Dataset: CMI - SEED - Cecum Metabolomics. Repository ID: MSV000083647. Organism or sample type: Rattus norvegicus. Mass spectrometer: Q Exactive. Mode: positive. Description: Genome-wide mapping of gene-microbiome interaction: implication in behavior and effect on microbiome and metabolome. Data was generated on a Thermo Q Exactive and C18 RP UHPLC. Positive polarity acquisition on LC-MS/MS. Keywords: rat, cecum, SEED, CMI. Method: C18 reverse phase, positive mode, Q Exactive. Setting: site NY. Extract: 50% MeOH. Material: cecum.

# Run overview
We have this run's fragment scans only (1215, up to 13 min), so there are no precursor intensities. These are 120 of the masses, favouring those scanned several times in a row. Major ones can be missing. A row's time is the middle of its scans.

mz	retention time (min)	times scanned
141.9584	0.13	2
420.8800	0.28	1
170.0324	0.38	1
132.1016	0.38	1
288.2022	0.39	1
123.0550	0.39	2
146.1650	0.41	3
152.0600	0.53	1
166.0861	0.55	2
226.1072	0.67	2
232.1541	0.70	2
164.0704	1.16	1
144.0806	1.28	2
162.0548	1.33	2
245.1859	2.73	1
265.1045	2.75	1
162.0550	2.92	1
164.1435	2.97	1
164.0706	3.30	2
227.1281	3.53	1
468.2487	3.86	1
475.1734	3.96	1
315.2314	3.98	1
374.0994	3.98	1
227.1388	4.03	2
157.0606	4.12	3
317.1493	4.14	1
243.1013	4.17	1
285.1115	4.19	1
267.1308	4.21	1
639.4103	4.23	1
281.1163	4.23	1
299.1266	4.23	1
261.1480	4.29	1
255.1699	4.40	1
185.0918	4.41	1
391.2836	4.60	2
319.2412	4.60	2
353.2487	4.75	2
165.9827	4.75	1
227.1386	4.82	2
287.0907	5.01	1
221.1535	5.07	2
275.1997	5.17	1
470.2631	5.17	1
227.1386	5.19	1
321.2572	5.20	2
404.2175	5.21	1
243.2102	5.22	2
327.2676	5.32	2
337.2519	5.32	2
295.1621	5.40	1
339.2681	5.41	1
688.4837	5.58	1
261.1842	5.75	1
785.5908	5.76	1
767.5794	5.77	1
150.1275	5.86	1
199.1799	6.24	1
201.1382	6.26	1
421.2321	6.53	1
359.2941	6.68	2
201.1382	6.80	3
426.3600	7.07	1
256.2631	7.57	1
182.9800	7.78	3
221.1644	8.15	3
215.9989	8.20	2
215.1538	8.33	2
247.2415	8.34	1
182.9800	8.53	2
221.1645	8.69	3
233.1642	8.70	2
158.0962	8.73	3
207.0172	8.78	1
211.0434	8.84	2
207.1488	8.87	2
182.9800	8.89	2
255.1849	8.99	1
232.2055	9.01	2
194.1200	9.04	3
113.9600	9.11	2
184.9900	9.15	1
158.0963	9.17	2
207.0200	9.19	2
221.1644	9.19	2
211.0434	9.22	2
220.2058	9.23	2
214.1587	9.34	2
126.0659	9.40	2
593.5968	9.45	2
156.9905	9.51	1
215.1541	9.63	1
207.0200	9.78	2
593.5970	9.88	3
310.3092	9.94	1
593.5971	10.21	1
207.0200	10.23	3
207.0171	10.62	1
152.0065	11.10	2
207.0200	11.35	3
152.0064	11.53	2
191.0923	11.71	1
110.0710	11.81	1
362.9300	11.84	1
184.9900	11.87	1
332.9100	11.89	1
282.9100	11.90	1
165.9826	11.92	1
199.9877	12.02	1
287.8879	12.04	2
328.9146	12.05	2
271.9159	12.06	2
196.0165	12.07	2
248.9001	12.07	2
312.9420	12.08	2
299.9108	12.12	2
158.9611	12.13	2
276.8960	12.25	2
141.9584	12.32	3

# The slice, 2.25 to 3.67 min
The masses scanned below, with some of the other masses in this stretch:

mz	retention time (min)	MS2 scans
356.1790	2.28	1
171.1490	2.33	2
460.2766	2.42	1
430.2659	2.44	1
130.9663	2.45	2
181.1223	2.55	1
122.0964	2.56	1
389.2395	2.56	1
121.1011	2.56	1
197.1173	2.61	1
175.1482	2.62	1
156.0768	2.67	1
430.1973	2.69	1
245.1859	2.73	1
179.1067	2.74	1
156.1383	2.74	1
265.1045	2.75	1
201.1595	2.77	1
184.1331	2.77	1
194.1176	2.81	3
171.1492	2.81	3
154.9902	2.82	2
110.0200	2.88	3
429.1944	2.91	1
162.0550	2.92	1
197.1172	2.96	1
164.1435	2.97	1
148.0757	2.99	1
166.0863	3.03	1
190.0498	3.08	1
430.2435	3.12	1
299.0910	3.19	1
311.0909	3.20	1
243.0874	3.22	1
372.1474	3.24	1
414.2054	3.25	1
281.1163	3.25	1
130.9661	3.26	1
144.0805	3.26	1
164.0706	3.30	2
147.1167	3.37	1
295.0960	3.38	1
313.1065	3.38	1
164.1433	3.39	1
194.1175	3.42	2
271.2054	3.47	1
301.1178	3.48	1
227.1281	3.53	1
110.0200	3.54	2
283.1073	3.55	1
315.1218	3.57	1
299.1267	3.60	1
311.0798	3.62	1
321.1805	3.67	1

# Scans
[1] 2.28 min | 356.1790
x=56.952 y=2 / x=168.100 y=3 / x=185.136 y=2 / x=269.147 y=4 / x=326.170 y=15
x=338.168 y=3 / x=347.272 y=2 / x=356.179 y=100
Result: Ion formula probably C14H27N3NaO6+. A better scan would help confirm this.

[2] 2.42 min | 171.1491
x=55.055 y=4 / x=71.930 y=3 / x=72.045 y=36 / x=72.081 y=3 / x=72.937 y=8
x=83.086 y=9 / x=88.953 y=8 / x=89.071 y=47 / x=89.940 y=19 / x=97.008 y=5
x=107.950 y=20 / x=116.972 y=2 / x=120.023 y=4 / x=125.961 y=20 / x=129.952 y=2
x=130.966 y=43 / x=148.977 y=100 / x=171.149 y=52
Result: Assigned ions: 89.071 C3H9N2O+, 72.045 C3H6NO+. Ion formula probably C9H19N2O+. Some main peaks are unassigned, so the spectrum may be mixed.

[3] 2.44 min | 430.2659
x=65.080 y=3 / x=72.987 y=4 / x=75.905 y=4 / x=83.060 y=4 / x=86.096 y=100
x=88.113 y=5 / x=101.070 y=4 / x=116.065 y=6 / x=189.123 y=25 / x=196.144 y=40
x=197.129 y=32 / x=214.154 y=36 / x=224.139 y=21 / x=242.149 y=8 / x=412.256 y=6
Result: Likely formula C19H35N5O6 ([M+H]+, ion C19H36N5O6+).
Structure candidates for C19H35N5O6 [M+H]+, most likely first: 0.17 CC(C)CC(NC(=O)C(N)CCC(N)=O)C(=O)NC(CC(C)C)C(=O)NCC(=O)O; 0.83 not listed

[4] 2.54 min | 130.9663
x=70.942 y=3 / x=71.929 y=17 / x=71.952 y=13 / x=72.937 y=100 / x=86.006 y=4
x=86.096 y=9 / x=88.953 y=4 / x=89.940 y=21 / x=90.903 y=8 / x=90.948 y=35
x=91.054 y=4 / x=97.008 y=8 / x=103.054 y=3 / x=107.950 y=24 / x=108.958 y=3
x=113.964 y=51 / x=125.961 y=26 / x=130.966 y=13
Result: Likely inorganic or metal-containing ion.

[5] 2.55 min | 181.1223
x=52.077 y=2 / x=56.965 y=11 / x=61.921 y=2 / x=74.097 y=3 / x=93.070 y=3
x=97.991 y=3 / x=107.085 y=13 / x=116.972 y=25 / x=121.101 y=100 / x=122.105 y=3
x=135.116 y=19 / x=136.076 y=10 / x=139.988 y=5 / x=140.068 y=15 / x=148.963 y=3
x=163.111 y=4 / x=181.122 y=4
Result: Likely formula C11H16O2 ([M+H]+, ion C11H17O2+).
Structure candidates for C11H16O2 [M+H]+, most likely first: 0.30 Dihydroactinidiolide, CC1(C)CCCC2(C)OC(=O)C=C12; 0.08 5,6,7a-trimethyl-3,3a,4,7-tetrahydro-1-benzofuran-2-one, CC1=C(C)CC2(C)OC(=O)CC2C1; 0.05 O=C1CC2CCCC3CCCC32O1; 0.04 6,6,8-trimethyl-2-oxabicyclo[3.3.1]non-7-en-3-one, CC1=CC(C)(C)C2CC(=O)OC1C2; 0.03 7-oxatricyclo[4.3.3.01,6]dodecan-8-one, O=C1CC23CCCCC2(CCC3)O1; 0.50 not listed

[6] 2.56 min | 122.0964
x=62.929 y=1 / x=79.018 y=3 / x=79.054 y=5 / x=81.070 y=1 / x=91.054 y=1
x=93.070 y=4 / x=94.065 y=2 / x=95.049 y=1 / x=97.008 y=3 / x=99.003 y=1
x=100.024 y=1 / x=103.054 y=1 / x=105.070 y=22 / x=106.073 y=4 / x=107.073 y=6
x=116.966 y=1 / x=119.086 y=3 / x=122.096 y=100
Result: Likely formula C8H11N ([M+H]+, ion C8H12N+).
Structure candidates for C8H11N [M+H]+, most likely first: 0.15 Phenethylamine, NCCc1ccccc1; 0.06 2,6-Xylidine, Cc1cccc(C)c1N; 0.79 not listed

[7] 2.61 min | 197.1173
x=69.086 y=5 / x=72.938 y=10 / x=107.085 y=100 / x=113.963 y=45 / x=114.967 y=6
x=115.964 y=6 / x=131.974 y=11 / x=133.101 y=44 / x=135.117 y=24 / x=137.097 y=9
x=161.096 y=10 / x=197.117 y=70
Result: Peaks explained: 135.117 C10H15+, 133.101 C10H13+, 107.085 C8H11+. Likely Loliolide, CC1(C)CC(O)CC2(C)OC(=O)C=C12 (C11H16O3, [M+H]+).
Structure candidates for C11H16O3 [M+H]+, most likely first: 0.87 Loliolide, CC1(C)CC(O)CC2(C)OC(=O)C=C12; 0.13 not listed

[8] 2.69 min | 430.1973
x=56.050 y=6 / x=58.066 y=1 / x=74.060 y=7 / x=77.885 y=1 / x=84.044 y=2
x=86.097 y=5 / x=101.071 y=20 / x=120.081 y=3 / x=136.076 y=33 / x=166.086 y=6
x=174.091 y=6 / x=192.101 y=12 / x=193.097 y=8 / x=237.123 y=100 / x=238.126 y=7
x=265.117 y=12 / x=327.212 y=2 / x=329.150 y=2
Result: [M+H]+ of C22H27N3O6; probably Thr-Tyr-Phe, CC(O)C(N)C(=O)NC(Cc1ccc(O)cc1)C(=O)NC(Cc1ccccc1)C(=O)O or a near isomer.

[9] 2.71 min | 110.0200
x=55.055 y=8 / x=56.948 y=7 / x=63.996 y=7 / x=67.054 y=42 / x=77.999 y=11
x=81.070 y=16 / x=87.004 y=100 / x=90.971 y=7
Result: Likely inorganic or metal-containing ion. A better scan would help confirm this.

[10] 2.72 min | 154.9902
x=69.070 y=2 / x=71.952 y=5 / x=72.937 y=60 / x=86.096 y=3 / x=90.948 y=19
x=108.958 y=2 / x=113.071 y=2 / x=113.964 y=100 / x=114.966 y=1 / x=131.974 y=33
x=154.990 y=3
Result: Likely inorganic or metal-containing ion.

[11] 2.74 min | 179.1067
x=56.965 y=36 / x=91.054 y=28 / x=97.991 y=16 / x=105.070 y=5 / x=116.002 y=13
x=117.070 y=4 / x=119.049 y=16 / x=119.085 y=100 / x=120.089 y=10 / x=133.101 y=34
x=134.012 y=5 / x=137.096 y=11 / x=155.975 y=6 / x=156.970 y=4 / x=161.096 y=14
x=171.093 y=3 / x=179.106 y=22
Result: Assigned ions: 133.101 C10H13+, 119.085 C9H11+. Likely formula C11H14O2 ([M+H]+, ion C11H15O2+).
Structure candidates for C11H14O2 [M+H]+, most likely first: 0.06 3-(4-ethylphenyl)propanoic Acid, CCc1ccc(CCC(=O)O)cc1; 0.05 2-Phenylpropyl Acetate, CC(=O)OCC(C)c1ccccc1; 0.89 not listed

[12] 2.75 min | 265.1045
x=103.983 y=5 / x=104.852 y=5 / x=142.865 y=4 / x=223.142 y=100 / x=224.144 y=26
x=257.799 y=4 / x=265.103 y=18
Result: Ion formula probably C12H18NaO5+. This ion alone may not settle the call. Some main peaks are unassigned, so the spectrum may be mixed.

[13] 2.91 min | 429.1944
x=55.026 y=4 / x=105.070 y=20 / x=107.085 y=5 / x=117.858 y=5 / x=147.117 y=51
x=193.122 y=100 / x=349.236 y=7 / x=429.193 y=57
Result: Candidate ion formulas, none certain: C21H33O7S+, score 0.25. Small ions: 147.117 C11H15+, 107.085 C8H11+, 105.070 C8H9+.

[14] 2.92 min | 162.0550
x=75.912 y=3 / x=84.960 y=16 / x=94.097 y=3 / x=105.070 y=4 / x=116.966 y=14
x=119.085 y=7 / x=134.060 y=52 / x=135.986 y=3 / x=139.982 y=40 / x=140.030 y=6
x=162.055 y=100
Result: Ion formula probably C9H8NO2+. A better scan would help confirm this.

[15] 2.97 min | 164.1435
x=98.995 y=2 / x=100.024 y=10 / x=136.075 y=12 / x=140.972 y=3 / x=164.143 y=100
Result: Ion formula probably C11H18N+. A better scan would help confirm this.

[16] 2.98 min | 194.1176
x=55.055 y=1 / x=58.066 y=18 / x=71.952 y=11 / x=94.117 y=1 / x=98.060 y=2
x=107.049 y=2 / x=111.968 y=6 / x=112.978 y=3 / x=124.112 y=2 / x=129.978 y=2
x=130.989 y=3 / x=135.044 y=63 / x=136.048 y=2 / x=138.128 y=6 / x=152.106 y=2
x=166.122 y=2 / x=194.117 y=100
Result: Likely formula C11H16NO2 ([M]+, ion C11H16NO2+).
Structure candidates for C11H16NO2 [M]+, most likely first: 0.48 (4-carboxyphenyl)methyl-trimethylazanium, C[N+](C)(C)Cc1ccc(C(=O)O)cc1; 0.03 (3-carboxyphenyl)methyl-trimethylazanium, C[N+](C)(C)Cc1cccc(C(=O)O)c1; 0.49 not listed

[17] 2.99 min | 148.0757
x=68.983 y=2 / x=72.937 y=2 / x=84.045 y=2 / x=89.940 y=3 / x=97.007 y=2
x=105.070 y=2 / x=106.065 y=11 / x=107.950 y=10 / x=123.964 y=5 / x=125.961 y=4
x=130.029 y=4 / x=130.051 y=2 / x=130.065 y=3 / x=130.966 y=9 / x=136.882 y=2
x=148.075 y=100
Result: The ion is C9H10NO+. A better scan would help confirm this.

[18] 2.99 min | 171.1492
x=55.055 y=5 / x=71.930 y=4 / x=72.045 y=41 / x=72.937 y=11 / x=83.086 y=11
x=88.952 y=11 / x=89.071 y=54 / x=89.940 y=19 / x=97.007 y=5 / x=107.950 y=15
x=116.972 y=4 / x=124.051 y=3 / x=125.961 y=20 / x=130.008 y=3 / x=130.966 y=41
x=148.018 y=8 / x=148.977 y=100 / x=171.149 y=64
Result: Ion formula probably C9H19N2O+. Some main peaks are unassigned, so the spectrum may be mixed.

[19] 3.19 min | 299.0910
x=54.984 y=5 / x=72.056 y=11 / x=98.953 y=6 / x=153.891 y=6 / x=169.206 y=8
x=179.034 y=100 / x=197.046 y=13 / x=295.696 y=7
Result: Ion formula probably C17H15O5+.

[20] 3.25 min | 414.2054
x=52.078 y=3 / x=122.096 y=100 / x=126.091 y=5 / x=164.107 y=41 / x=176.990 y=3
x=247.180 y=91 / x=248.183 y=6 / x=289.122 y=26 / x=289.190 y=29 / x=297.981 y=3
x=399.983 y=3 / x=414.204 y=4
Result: Candidate ion formulas, none certain: C19H32N3O5S+, score 0.42. Small ions: 164.107 C10H14NO+, 122.096 C8H12N+.

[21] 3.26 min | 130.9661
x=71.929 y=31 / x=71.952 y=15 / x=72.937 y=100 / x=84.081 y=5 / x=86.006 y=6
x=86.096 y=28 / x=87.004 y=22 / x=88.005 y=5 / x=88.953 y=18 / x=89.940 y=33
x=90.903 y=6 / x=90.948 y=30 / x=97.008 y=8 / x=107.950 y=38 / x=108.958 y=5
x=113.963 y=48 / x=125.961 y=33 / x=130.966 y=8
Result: Likely inorganic or metal-containing ion.

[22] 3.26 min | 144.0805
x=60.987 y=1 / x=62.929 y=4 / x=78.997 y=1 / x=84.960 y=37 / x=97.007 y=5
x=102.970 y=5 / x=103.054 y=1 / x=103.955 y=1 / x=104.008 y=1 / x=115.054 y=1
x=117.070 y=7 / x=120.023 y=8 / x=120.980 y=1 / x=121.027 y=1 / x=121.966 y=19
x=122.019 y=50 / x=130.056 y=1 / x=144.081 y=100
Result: The ion is C10H10N+. Possibly formed in the source. Some main peaks are unassigned, so the spectrum may be mixed.

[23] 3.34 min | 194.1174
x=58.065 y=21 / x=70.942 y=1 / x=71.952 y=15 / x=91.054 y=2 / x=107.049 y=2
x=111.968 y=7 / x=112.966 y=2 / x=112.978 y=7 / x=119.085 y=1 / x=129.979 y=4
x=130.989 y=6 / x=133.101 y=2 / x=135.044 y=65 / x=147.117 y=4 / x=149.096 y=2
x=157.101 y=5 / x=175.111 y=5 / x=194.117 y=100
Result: Likely formula C11H16NO2 ([M]+, ion C11H16NO2+).
Structure candidates for C11H16NO2 [M]+, most likely first: 0.48 (4-carboxyphenyl)methyl-trimethylazanium, C[N+](C)(C)Cc1ccc(C(=O)O)cc1; 0.03 (3-carboxyphenyl)methyl-trimethylazanium, C[N+](C)(C)Cc1cccc(C(=O)O)c1; 0.49 not listed

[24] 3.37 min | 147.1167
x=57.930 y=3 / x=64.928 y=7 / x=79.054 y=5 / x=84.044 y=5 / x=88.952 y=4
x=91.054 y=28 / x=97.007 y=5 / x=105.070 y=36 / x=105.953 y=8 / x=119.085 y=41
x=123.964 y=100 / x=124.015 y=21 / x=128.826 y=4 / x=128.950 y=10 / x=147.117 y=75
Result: Peaks explained: 119.085 C9H11+, 105.070 C8H9+, 91.054 C7H7+, 79.054 C6H7+. Ion formula probably C11H15+.

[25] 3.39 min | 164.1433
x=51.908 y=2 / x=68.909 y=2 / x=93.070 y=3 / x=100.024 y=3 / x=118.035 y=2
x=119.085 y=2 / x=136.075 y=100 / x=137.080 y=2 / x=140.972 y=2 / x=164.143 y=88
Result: The ion is C11H18N+.

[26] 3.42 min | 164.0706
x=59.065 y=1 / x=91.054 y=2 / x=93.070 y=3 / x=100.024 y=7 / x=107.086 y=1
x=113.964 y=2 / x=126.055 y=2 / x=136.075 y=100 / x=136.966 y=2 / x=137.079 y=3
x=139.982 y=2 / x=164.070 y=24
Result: The ion is C9H10NO2+. A better scan would help confirm this.
Structure candidates for C9H11NO3 [M+H-H2O]+, most likely first: 0.27 Tyrosine, NC(Cc1ccc(O)cc1)C(=O)O; 0.73 not listed

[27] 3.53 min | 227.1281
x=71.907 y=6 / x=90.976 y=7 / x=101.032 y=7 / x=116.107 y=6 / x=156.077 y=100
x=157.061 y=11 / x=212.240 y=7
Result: Small ions: 157.061 C6H9N2O3+, 116.107 C6H14NO+.

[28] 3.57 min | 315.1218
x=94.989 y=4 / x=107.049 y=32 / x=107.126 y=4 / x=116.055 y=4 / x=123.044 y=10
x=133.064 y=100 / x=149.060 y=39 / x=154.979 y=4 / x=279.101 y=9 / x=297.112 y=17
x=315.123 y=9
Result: Likely formula C18H18O5 ([M+H]+, ion C18H19O5+).
Structure candidates for C18H18O5 [M+H]+, most likely first: 0.26 5-Hydroxyenterolactone, O=C1OCC(Cc2cccc(O)c2)C1Cc1cc(O)cc(O)c1; 0.10 4'-Hydroxyenterolactone, O=C1OCC(Cc2ccc(O)c(O)c2)C1Cc1cccc(O)c1; 0.08 4-Hydroxyenterolactone, O=C1OCC(Cc2cccc(O)c2)C1Cc1ccc(O)c(O)c1; 0.04 6'-Hydroxyenterolactone, O=C1OCC(Cc2cc(O)ccc2O)C1Cc1cccc(O)c1; 0.04 6-Hydroxyenterolactone, O=C1OCC(Cc2cccc(O)c2)C1Cc1cc(O)ccc1O; 0.48 not listed

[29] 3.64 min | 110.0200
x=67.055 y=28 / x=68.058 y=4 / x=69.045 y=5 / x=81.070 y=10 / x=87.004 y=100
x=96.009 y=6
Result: Unknown.

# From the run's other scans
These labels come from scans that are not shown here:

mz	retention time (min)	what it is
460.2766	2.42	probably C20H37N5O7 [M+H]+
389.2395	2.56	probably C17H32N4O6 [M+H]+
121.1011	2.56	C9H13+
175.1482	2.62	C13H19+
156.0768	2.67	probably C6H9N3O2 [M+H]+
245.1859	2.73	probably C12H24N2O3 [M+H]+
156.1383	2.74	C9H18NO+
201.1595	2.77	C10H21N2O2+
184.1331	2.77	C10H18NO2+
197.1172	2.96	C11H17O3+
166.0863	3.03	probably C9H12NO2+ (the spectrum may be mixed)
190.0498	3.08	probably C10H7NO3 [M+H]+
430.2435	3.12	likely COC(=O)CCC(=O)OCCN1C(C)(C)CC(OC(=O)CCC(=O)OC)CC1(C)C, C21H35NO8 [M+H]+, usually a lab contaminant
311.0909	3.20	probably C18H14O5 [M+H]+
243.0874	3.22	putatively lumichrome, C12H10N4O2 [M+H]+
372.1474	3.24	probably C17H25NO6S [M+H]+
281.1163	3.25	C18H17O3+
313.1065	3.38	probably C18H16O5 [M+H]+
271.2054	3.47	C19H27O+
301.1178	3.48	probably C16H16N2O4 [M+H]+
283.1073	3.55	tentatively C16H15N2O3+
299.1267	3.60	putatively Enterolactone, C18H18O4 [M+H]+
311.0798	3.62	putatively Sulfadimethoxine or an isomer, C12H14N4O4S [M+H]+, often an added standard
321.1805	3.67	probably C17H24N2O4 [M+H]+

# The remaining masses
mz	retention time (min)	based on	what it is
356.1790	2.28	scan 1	tentatively C14H27N3NaO6+
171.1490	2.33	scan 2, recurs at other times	tentatively C9H19N2O+ (the spectrum may be mixed) (perhaps background, or a peak's tail)
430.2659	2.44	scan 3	probably C19H35N5O6 [M+H]+
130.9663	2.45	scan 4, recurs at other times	probably an inorganic or metal-containing ion (perhaps background, or a peak's tail)
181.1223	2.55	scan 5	probably C11H16O2 [M+H]+
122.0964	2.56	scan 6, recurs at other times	probably C8H11N [M+H]+ (perhaps background, or a peak's tail)
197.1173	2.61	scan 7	likely Loliolide, C11H16O3 [M+H]+
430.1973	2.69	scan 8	likely Thr-Tyr-Phe or an isomer, C22H27N3O6 [M+H]+
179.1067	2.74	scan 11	probably C11H14O2 [M+H]+
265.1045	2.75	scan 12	tentatively C12H18NaO5+ (the spectrum may be mixed)
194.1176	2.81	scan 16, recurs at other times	probably C11H16NO2 [M]+ (perhaps background, or a peak's tail)
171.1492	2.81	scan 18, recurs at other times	tentatively C9H19N2O+ (the spectrum may be mixed) (perhaps background, or a peak's tail)
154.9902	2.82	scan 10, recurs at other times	probably an inorganic or metal-containing ion (perhaps background, or a peak's tail)
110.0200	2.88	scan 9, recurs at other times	probably an inorganic or metal-containing ion (perhaps background, or a peak's tail)
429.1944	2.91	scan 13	unassigned
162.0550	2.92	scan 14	tentatively C9H8NO2+
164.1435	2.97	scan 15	tentatively C11H18N+
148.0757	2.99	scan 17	probably C9H10NO+
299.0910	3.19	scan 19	tentatively C17H15O5+
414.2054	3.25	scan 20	unassigned
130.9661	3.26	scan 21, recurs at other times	probably an inorganic or metal-containing ion (perhaps background, or a peak's tail)
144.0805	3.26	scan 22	probably C10H10N+ (the spectrum may be mixed)
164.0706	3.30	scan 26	probably C9H10NO2+
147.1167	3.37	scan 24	tentatively C11H15+
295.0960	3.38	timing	probably [M+H-H2O]+ of the molecule that gives 313.1065 (C18H16O5)
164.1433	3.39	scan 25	probably C11H18N+
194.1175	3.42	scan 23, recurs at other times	probably C11H16NO2 [M]+ (perhaps background, or a peak's tail)
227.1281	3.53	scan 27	unassigned
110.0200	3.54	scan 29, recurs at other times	unassigned (perhaps background, or a peak's tail)
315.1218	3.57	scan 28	probably C18H18O5 [M+H]+

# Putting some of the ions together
- At 3.38 min, 2 masses probably come from one molecule, C18H16O5: 313.1065 [M+H]+ and 295.0960 [M+H-H2O]+.